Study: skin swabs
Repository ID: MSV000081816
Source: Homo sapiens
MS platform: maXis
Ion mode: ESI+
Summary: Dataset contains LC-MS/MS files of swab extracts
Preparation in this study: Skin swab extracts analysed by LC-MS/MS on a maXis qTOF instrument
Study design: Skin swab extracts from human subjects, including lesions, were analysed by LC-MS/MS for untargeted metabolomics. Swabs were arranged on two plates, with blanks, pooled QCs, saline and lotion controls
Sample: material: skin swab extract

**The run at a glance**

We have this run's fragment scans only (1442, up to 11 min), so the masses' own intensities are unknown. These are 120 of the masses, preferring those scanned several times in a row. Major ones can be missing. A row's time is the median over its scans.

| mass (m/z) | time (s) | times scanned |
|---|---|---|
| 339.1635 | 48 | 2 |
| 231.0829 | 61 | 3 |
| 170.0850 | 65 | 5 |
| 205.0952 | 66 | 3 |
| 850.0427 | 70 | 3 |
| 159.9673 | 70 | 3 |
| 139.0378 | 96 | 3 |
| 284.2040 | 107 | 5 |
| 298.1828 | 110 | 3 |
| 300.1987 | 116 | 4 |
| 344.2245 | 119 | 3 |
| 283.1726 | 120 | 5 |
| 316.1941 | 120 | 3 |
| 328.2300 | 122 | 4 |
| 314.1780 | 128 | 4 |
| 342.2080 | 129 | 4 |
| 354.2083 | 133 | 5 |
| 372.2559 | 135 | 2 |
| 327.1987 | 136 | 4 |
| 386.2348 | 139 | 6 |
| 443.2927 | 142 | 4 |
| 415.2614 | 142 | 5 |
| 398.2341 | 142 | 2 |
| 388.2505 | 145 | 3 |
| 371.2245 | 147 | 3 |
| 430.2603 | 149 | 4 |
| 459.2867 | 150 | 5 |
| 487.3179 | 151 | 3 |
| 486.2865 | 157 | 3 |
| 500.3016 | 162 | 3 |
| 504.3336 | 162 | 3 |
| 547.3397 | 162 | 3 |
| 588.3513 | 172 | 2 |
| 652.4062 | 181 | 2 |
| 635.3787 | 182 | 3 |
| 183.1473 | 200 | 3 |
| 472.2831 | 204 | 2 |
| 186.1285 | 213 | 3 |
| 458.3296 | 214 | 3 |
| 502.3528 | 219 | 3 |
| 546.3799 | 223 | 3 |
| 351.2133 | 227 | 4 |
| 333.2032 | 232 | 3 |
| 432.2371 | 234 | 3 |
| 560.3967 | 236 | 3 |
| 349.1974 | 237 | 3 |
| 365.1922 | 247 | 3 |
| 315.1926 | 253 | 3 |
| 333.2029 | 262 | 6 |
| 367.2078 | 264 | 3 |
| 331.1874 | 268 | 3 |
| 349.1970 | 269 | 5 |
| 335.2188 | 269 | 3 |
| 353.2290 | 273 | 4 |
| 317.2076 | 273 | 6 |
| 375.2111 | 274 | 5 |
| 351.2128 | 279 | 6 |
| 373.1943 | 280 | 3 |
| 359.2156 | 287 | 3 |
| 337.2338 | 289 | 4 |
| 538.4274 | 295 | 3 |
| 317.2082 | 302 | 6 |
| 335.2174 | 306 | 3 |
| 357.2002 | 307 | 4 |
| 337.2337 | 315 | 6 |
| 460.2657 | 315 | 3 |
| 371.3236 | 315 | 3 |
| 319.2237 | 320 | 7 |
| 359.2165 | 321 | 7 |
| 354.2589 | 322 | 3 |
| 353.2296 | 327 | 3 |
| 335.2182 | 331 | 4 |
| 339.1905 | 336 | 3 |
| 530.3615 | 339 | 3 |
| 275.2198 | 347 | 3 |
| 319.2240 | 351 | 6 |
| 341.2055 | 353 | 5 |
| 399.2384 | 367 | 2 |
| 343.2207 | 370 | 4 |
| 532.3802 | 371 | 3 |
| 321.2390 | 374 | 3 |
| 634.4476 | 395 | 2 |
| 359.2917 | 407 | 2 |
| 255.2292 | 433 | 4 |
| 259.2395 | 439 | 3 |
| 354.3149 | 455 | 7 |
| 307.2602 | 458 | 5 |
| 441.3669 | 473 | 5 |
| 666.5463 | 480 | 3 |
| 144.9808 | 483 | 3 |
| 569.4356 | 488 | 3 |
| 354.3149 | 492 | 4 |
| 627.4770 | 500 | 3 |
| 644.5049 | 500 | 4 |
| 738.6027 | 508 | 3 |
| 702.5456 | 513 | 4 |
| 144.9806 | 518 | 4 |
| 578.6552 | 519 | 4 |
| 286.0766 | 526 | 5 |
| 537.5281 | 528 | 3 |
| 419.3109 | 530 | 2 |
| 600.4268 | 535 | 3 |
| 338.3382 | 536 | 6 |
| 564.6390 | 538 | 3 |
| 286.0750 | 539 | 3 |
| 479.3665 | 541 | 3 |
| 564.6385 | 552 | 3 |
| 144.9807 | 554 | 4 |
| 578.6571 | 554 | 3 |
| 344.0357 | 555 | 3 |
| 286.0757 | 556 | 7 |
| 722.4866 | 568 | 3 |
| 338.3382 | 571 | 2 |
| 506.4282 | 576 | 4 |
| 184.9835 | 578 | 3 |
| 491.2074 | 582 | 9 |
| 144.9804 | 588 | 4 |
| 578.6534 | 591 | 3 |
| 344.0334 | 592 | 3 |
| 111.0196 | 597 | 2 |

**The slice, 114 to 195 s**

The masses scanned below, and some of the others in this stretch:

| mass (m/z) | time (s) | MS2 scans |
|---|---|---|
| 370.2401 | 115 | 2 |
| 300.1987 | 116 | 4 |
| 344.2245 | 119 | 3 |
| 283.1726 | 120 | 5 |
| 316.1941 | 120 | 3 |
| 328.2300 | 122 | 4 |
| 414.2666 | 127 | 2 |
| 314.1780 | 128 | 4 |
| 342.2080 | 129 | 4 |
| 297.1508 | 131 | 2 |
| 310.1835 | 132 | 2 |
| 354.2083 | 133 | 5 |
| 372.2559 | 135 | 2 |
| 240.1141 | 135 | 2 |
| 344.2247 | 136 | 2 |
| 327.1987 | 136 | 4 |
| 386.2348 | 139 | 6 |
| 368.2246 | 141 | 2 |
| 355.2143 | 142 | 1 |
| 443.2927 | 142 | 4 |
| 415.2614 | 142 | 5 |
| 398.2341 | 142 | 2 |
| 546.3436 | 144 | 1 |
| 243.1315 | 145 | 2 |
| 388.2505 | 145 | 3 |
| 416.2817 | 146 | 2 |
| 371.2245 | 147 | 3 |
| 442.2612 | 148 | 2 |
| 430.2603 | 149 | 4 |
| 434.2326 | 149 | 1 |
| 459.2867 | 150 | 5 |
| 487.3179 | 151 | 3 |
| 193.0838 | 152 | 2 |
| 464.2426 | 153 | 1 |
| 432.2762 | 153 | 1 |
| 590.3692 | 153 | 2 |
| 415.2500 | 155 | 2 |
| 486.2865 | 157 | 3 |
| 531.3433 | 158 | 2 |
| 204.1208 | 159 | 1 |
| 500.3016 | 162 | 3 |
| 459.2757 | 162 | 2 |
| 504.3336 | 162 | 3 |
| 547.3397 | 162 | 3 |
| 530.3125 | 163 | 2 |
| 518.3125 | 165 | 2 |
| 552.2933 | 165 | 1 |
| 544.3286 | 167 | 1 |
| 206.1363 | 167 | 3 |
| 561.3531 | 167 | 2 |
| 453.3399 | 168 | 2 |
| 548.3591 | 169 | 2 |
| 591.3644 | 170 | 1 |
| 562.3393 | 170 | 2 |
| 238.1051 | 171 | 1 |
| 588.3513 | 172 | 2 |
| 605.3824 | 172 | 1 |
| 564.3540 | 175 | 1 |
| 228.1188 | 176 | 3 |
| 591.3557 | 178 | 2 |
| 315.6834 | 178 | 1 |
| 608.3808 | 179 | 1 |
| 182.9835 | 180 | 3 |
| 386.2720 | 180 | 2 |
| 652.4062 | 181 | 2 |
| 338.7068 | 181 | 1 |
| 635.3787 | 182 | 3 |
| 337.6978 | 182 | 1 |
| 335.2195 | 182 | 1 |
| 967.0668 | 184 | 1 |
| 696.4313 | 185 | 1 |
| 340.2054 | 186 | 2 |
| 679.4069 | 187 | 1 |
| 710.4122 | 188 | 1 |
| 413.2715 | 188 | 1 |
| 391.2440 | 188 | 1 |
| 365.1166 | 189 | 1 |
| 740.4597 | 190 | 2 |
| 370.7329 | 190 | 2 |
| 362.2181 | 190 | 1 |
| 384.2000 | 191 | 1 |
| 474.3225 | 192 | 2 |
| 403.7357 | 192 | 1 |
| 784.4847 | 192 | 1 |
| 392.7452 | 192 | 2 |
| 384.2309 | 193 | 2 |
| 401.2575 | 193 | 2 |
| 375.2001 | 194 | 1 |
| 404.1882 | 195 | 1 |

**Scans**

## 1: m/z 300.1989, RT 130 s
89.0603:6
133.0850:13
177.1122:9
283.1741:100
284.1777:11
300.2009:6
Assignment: [M+NH4]+ of C12H26O7: Hexaethylene glycol, OCCOCCOCCOCCOCCOCCO. Likely class: Organooxygen compounds.
Peak assignments:
89.0603 C4H9O2+
133.0850 C6H13O3+
283.1741 C12H27O7+ (loss of NH3)
300.2009 precursor
Ranked candidates for C12H26O7 [M+NH4]+:
Hexaethylene glycol, OCCOCCOCCOCCOCCOCCO: 96%
not listed: 4%

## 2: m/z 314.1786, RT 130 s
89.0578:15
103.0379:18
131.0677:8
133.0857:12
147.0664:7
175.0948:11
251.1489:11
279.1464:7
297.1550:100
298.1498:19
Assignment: C12H28NO8+; most likely C12H24O8 as [M+NH4]+. No structure assigned.
Peak assignments:
89.0578 C4H9O2+
103.0379 C4H7O3+
133.0857 C6H13O3+
147.0664 C6H11O4+
251.1489 C11H23O6+ (loss of CH5NO2)
279.1464 C12H23O7+ (loss of H2O + NH3)
297.1550 C12H25O8+ (loss of NH3)
298.1498 C11H24NO8+ (loss of CH4)

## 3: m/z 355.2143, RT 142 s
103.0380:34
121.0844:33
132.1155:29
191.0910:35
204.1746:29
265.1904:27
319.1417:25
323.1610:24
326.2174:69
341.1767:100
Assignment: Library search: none. Formula: undetermined. Low-mass fragments fit 121.0844 C5H13O3+, 103.0380 C4H7O3+.

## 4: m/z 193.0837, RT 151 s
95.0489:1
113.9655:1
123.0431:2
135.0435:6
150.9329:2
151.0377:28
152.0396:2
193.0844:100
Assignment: Ion formula C11H13O3+; adduct and structure open.
Peak assignments:
95.0489 C6H7O+ (loss of C5H6O2)
123.0431 C7H7O2+ (loss of C4H6O)
135.0435 C8H7O2+ (loss of C3H6O)
151.0377 C8H7O3+ (loss of C3H6)
193.0844 precursor

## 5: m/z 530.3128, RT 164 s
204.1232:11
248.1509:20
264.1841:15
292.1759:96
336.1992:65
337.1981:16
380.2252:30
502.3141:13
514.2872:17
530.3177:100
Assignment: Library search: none. Tentative formulas, best first: C27H48NO7S+, score 0.53; C30H44NO7+, score 0.09. If right, neutral C27H47NO7S, [M+H]+. Under C27H48NO7S+: fragment formulas: 514.2872 C26H44NO7S+, 502.3141 C26H48NO6S+, 337.1981 C19H29O5+, 248.1509 C11H22NO5+, 204.1232 C9H18NO4+. Mass differences fit CO to 502.3141.

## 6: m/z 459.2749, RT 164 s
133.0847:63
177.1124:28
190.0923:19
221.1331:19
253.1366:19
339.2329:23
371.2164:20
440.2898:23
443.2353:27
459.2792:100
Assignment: Tentative composition C20H43O11+. This scan alone may not settle the call. Much of the strong signal is not assigned to this ion.

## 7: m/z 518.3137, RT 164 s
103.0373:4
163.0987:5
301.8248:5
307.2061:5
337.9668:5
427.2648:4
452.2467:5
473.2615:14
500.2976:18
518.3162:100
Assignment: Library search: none. Tentative formulas, best first: C26H48NO7S+, score 0.10. Low-mass fragments fit 103.0373 C4H7O3+.

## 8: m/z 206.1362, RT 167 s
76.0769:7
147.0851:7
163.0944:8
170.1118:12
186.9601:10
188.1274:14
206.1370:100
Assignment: [M+H]+ of C9H19NO4; best candidate, uncertain: Dexpanthenol, CC(C)(CO)C(O)C(=O)NCCCO. This scan alone may not settle the call.
Peak assignments:
76.0769 C3H10NO+
163.0944 C7H15O4+ (loss of C2H5N)
188.1274 C9H18NO3+ (loss of H2O)
206.1370 precursor
Ranked candidates for C9H19NO4 [M+H]+:
Dexpanthenol, CC(C)(CO)C(O)C(=O)NCCCO: 66%
CC(O)CNC(=O)C(O)C(C)(C)CO (in silico): 3%
not listed: 31%

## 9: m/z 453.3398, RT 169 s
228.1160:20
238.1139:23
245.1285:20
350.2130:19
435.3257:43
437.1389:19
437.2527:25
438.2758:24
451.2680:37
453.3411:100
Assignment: Tentative composition C24H45N4O4+. This scan alone may not settle the call. Much of the strong signal is not assigned to this ion.

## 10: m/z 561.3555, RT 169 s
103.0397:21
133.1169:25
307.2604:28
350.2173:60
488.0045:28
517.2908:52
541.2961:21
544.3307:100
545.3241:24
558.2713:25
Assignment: Tentative composition C24H53N2O12+. This scan alone may not settle the call.

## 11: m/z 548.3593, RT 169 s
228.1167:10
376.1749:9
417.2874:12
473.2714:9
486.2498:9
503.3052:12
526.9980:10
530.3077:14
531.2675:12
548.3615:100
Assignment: Tentative composition C24H54NO12+. This scan alone may not settle the call.

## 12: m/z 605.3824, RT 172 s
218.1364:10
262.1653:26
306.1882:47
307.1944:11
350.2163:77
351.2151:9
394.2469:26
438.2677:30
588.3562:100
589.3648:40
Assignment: Ion formula C26H57N2O13+; adduct and structure open. This ion alone may not settle the call.
Peak assignments:
218.1364 C10H20NO4+
262.1653 C12H24NO5+
588.3562 C26H54NO13+ (loss of NH3)

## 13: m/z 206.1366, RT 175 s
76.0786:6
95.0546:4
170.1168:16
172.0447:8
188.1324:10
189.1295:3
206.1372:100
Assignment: Ion formula C9H20NO4+; adduct and structure open. This scan alone may not settle the call.

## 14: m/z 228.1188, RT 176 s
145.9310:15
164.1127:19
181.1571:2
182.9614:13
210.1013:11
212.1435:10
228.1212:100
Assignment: Tentative composition C9H19NNaO4+. This ion alone may not settle the call.

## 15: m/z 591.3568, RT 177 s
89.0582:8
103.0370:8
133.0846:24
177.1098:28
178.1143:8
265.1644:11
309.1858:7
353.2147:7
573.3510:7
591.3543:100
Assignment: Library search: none. Formula: undetermined. Low-mass fragments fit 103.0370 C4H7O3+, 89.0582 C4H9O2+.

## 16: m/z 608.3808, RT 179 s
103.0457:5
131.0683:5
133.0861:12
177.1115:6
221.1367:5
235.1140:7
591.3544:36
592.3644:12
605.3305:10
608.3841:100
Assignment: Tentatively HO-PEG13-OH, OCCOCCOCCOCCOCCOCCOCCOCCOCCOCCOCCOCCOCCO or a related isomer (C26H54O14, [M+NH4]+).
Peak assignments:
131.0683 C6H11O3+
133.0861 C6H13O3+
177.1115 C8H17O4+
221.1367 C10H21O5+
235.1140 C17H15O+
591.3544 C26H55O14+ (loss of NH3)
608.3841 precursor
Ranked candidates for C26H54O14 [M+NH4]+:
HO-PEG13-OH, OCCOCCOCCOCCOCCOCCOCCOCCOCCOCCOCCOCCOCCO: 43%
not listed: 57%

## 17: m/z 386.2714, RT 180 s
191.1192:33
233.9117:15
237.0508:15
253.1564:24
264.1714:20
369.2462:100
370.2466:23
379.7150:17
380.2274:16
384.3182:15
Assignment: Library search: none. Formula: undetermined. Mass differences fit NH3 to 369.2462.

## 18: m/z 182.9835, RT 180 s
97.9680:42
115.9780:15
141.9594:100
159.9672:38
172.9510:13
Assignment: Likely inorganic or metal-containing ion.

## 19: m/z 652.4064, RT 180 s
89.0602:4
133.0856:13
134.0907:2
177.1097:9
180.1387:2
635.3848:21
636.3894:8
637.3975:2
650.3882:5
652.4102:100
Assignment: [M+NH4]+ of C28H58O15, probably HO-PEG14-OH, OCCOCCOCCOCCOCCOCCOCCOCCOCCOCCOCCOCCOCCOCCO. Likely class: Organooxygen compounds.
Peak assignments:
89.0602 C4H9O2+
133.0856 C6H13O3+
180.1387 C11H18NO+
635.3848 C28H59O15+ (loss of NH3)
652.4102 precursor
Ranked candidates for C28H58O15 [M+NH4]+:
HO-PEG14-OH, OCCOCCOCCOCCOCCOCCOCCOCCOCCOCCOCCOCCOCCOCCO: 78%
not listed: 22%

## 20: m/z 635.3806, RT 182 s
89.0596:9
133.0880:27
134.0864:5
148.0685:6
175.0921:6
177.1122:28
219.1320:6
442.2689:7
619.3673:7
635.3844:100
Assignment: Elutes with scan 19, and together they fit one molecule, C28H58O15, as [M+NH4]+ there and [M+H]+ here. That would make the ion C28H59O15+.

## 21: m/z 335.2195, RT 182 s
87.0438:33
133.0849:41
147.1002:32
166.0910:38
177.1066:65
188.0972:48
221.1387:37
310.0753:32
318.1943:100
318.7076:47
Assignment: Tentative composition C20H31O4+. This scan alone may not settle the call. Much of the strong signal is not assigned to this ion.

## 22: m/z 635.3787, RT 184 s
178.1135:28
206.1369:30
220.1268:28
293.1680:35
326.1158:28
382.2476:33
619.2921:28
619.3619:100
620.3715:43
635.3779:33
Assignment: Comes out with scan 19, and together they fit one molecule, C28H58O15, as [M+NH4]+ there and [M+H]+ here. The ion is then C28H59O15+.

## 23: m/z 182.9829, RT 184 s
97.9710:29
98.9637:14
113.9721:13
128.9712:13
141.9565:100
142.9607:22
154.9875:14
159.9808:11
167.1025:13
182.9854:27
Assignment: Likely inorganic or metal-containing ion. This scan alone may not settle the call.

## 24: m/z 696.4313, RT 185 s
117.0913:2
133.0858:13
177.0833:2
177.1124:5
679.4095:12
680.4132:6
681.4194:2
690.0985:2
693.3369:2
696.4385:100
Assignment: Tentative composition C30H66NO16+.
Peak assignments:
117.0913 C6H13O2+
133.0858 C6H13O3+
177.1124 C8H17O4+
679.4095 C30H63O16+ (loss of NH3)
696.4385 precursor

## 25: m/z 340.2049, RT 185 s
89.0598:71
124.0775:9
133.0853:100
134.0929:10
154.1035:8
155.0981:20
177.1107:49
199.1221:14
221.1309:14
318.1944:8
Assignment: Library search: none. Formula: undetermined. Low-mass fragments fit 89.0598 C4H9O2+.

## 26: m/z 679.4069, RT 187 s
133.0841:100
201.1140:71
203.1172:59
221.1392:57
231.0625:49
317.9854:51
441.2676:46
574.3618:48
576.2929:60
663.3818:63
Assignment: Tentative composition C30H63O16+. This scan alone may not settle the call.

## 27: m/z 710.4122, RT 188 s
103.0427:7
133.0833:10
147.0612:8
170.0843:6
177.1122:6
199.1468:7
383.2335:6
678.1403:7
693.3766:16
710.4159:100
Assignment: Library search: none. Formula: undetermined.

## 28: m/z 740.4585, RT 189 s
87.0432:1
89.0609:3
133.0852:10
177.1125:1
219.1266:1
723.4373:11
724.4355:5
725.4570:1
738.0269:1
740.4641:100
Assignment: Tentative composition C32H70NO17+. Likely class: Organooxygen compounds.
Peak assignments:
87.0432 C4H7O2+
89.0609 C4H9O2+
133.0852 C6H13O3+
177.1125 C8H17O4+
723.4373 C32H67O17+ (loss of NH3)
724.4355 C31H66NO17+ (loss of CH4)
740.4641 precursor

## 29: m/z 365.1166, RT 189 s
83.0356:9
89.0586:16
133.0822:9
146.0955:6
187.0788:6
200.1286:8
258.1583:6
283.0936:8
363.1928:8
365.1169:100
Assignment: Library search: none. Formula: undetermined. Low-mass fragments fit 89.0586 C4H9O2+.

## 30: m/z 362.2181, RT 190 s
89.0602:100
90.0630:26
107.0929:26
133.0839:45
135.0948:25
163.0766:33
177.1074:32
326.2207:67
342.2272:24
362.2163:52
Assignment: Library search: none. Formula: undetermined. Low-mass fragments fit 89.0602 C4H9O2+.

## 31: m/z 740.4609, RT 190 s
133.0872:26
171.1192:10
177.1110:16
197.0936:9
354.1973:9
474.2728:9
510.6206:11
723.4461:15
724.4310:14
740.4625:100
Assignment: Tentative composition C32H70NO17+. This scan alone may not settle the call.

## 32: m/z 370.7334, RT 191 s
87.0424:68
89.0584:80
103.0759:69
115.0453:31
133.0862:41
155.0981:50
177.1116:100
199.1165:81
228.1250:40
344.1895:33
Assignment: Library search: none. Formula: undetermined. Low-mass fragments fit 89.0584 C4H9O2+, 87.0424 C4H7O2+.

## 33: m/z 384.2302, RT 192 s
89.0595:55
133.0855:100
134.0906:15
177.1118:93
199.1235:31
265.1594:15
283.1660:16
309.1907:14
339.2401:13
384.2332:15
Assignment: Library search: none. Formula: undetermined. Low-mass fragments fit 89.0595 C4H9O2+.

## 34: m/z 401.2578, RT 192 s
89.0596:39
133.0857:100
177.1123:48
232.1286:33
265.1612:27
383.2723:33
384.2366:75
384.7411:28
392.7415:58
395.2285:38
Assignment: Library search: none. Formula: undetermined. Low-mass fragments fit 89.0596 C4H9O2+.

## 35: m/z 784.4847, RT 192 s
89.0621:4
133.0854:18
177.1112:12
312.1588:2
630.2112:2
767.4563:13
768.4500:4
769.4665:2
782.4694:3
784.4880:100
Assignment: Tentative composition C34H74NO18+. This scan alone may not settle the call.
Peak assignments:
133.0854 C6H13O3+
177.1112 C8H17O4+
312.1588 C19H22NO3+
767.4563 C34H71O18+ (loss of NH3)
768.4500 C33H70NO18+ (loss of CH4)
784.4880 precursor

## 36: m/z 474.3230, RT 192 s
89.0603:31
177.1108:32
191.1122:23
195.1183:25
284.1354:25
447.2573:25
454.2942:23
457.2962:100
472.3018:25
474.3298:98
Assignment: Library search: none. Formula: undetermined. Mass differences fit NH3 to 457.2962. Low-mass fragments fit 89.0603 C4H9O2+.

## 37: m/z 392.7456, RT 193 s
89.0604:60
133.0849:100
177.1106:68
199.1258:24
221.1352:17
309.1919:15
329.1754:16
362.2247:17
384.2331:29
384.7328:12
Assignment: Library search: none. Formula: undetermined. Low-mass fragments fit 89.0604 C4H9O2+.

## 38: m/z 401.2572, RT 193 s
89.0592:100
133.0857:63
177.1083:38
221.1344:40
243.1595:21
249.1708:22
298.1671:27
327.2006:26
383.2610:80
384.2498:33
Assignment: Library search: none. Formula: undetermined. Low-mass fragments fit 89.0592 C4H9O2+.

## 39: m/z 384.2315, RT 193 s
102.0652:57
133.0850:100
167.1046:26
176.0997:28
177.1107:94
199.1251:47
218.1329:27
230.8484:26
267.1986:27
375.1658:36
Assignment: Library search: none. Formula: undetermined.

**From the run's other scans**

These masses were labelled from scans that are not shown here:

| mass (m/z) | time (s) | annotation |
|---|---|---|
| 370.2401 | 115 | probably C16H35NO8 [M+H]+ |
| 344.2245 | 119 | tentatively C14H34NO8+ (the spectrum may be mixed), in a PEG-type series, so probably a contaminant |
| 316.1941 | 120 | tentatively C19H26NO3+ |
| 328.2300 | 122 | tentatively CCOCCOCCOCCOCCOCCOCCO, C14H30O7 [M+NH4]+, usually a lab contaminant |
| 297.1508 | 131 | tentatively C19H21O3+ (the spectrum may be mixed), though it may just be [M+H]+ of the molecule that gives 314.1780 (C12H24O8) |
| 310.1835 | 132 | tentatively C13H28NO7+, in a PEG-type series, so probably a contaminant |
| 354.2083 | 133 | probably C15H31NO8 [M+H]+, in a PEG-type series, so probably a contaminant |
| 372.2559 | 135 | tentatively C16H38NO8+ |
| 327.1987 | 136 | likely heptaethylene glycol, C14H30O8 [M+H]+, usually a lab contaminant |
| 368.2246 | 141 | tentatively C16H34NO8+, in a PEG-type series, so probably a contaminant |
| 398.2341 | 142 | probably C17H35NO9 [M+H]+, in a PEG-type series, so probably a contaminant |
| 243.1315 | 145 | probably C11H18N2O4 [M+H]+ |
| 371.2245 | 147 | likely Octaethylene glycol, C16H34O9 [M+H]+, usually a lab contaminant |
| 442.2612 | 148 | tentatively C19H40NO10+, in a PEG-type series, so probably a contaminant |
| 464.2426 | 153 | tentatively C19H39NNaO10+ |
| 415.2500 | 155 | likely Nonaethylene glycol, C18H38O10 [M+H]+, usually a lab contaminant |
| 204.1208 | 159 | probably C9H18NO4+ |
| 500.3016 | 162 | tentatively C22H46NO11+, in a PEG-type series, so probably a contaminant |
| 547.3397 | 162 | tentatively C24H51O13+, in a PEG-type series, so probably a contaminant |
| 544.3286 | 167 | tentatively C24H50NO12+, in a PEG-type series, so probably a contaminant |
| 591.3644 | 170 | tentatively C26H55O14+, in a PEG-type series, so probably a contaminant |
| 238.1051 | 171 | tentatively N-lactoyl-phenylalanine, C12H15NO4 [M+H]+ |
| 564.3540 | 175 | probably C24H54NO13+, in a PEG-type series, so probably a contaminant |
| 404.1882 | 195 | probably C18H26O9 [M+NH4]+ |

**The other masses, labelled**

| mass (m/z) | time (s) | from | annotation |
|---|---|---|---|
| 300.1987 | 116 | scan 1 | Hexaethylene glycol, C12H26O7 [M+NH4]+, usually a lab contaminant |
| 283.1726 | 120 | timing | probably [M+H]+ of the molecule that gives 300.1987 (Hexaethylene glycol), usually a lab contaminant |
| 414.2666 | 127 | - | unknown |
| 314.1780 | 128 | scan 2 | probably C12H24O8 [M+NH4]+ |
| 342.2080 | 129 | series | likely an ethoxylated polymer, one of a series with steps of C2H4O |
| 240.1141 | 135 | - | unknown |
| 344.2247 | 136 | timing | probably [M+NH4]+ of the molecule that gives 327.1987 (likely heptaethylene glycol), usually a lab contaminant |
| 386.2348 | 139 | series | likely an ethoxylated polymer, one of a series with steps of C2H4O |
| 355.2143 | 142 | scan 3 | unknown |
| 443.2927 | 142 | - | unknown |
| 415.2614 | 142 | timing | probably [M+NH4]+ of the molecule that gives 398.2341 (C17H35NO9), in a PEG-type series, so probably a contaminant |
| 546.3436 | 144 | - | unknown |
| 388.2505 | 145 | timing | probably [M+NH4]+ of the molecule that gives 371.2245 (likely Octaethylene glycol), usually a lab contaminant |
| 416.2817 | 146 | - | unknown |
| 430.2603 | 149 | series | likely an ethoxylated polymer, one of a series with steps of C2H4O |
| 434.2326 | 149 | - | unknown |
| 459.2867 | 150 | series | likely an ethoxylated polymer, one of a series with steps of C2H4O |
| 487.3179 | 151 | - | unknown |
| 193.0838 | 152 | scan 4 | C11H13O3+ |
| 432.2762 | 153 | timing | probably [M+NH4]+ of the molecule that gives 415.2500 (likely Nonaethylene glycol), usually a lab contaminant |
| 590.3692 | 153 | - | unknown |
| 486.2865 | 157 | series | likely an ethoxylated polymer, one of a series with steps of C2H4O |
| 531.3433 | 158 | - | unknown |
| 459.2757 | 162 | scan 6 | tentatively C20H43O11+ (the spectrum may be mixed), in a PEG-type series, so probably a contaminant |
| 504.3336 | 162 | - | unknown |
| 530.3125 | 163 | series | likely an ethoxylated polymer, one of a series with steps of C2H4O |
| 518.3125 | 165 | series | likely an ethoxylated polymer, one of a series with steps of C2H4O |
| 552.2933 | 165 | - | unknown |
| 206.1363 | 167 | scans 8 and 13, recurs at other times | tentatively Dexpanthenol, C9H19NO4 [M+H]+ (perhaps background, or a peak's tail) |
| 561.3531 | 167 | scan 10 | tentatively C24H53N2O12+ |
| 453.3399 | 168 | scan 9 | tentatively C24H45N4O4+ (the spectrum may be mixed) |
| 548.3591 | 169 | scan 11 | tentatively C24H54NO12+ |
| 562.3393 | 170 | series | likely an ethoxylated polymer, one of a series with steps of C2H4O |
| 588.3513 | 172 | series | likely an ethoxylated polymer, one of a series with steps of C2H4O |
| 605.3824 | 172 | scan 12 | probably C26H57N2O13+ |
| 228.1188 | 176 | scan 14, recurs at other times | tentatively C9H19NNaO4+ (perhaps background, or a peak's tail) |
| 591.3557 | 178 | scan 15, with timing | probably [M+H]+ of the molecule that gives 608.3808 (tentatively HO-PEG13-OH or an isomer), usually a lab contaminant |
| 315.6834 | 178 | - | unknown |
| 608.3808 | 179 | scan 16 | tentatively HO-PEG13-OH or an isomer, C26H54O14 [M+NH4]+, usually a lab contaminant |
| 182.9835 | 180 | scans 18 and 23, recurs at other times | probably an inorganic or metal-containing ion (perhaps background, or a peak's tail) |
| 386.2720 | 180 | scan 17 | unknown |
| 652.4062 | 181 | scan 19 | likely HO-PEG14-OH, C28H58O15 [M+NH4]+, usually a lab contaminant |
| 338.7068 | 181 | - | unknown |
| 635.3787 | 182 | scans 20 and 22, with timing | probably [M+H]+ of the molecule that gives 652.4062 (likely HO-PEG14-OH), usually a lab contaminant |
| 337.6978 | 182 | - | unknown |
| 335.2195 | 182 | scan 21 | tentatively C20H31O4+ (the spectrum may be mixed), in a PEG-type series, so probably a contaminant |
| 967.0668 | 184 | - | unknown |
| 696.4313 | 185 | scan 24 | tentatively C30H66NO16+, in a PEG-type series, so probably a contaminant |
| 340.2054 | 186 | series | likely an ethoxylated polymer, one of a series with steps of C2H4O |
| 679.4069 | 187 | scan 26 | tentatively C30H63O16+ |
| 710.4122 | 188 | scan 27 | unknown |
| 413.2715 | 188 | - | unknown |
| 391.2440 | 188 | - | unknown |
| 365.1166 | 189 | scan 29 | unknown |
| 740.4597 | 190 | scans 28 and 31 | tentatively C32H70NO17+, in a PEG-type series, so probably a contaminant |
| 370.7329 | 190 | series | likely an ethoxylated polymer, one of a series with steps of C2H4O |
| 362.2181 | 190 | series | likely an ethoxylated polymer, one of a series with steps of C2H4O |
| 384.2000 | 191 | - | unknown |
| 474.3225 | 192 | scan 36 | unknown |
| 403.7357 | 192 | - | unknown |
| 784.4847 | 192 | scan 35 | tentatively C34H74NO18+, in a PEG-type series, so probably a contaminant |
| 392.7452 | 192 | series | likely an ethoxylated polymer, one of a series with steps of C2H4O |
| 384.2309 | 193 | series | likely an ethoxylated polymer, one of a series with steps of C2H4O |
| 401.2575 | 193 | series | likely an ethoxylated polymer, one of a series with steps of C2H4O |
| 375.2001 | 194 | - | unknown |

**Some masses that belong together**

- At 116 s, 2 masses probably come from one molecule, Hexaethylene glycol (C12H26O7), usually a lab contaminant: 300.1987 [M+NH4]+ and 283.1726 [M+H]+.
- At 136 s, 2 masses probably come from one molecule, likely heptaethylene glycol (C14H30O8), usually a lab contaminant: 327.1987 [M+H]+ and 344.2247 [M+NH4]+.
- At 142 s, 2 masses probably come from one molecule, C17H35NO9, in a PEG-type series, so probably a contaminant: 398.2341 [M+H]+ and 415.2614 [M+NH4]+.
- At 147 s, 2 masses probably come from one molecule, likely Octaethylene glycol (C16H34O9), usually a lab contaminant: 371.2245 [M+H]+ and 388.2505 [M+NH4]+.
- At 155 s, 2 masses probably come from one molecule, likely Nonaethylene glycol (C18H38O10), usually a lab contaminant: 415.2500 [M+H]+ and 432.2762 [M+NH4]+.
- At 179 s, 2 masses probably come from one molecule, tentatively HO-PEG13-OH or an isomer (C26H54O14), usually a lab contaminant: 608.3808 [M+NH4]+ and 591.3557 [M+H]+.
- At 181 s, 2 masses probably come from one molecule, likely HO-PEG14-OH (C28H58O15), usually a lab contaminant: 652.4062 [M+NH4]+ and 635.3787 [M+H]+.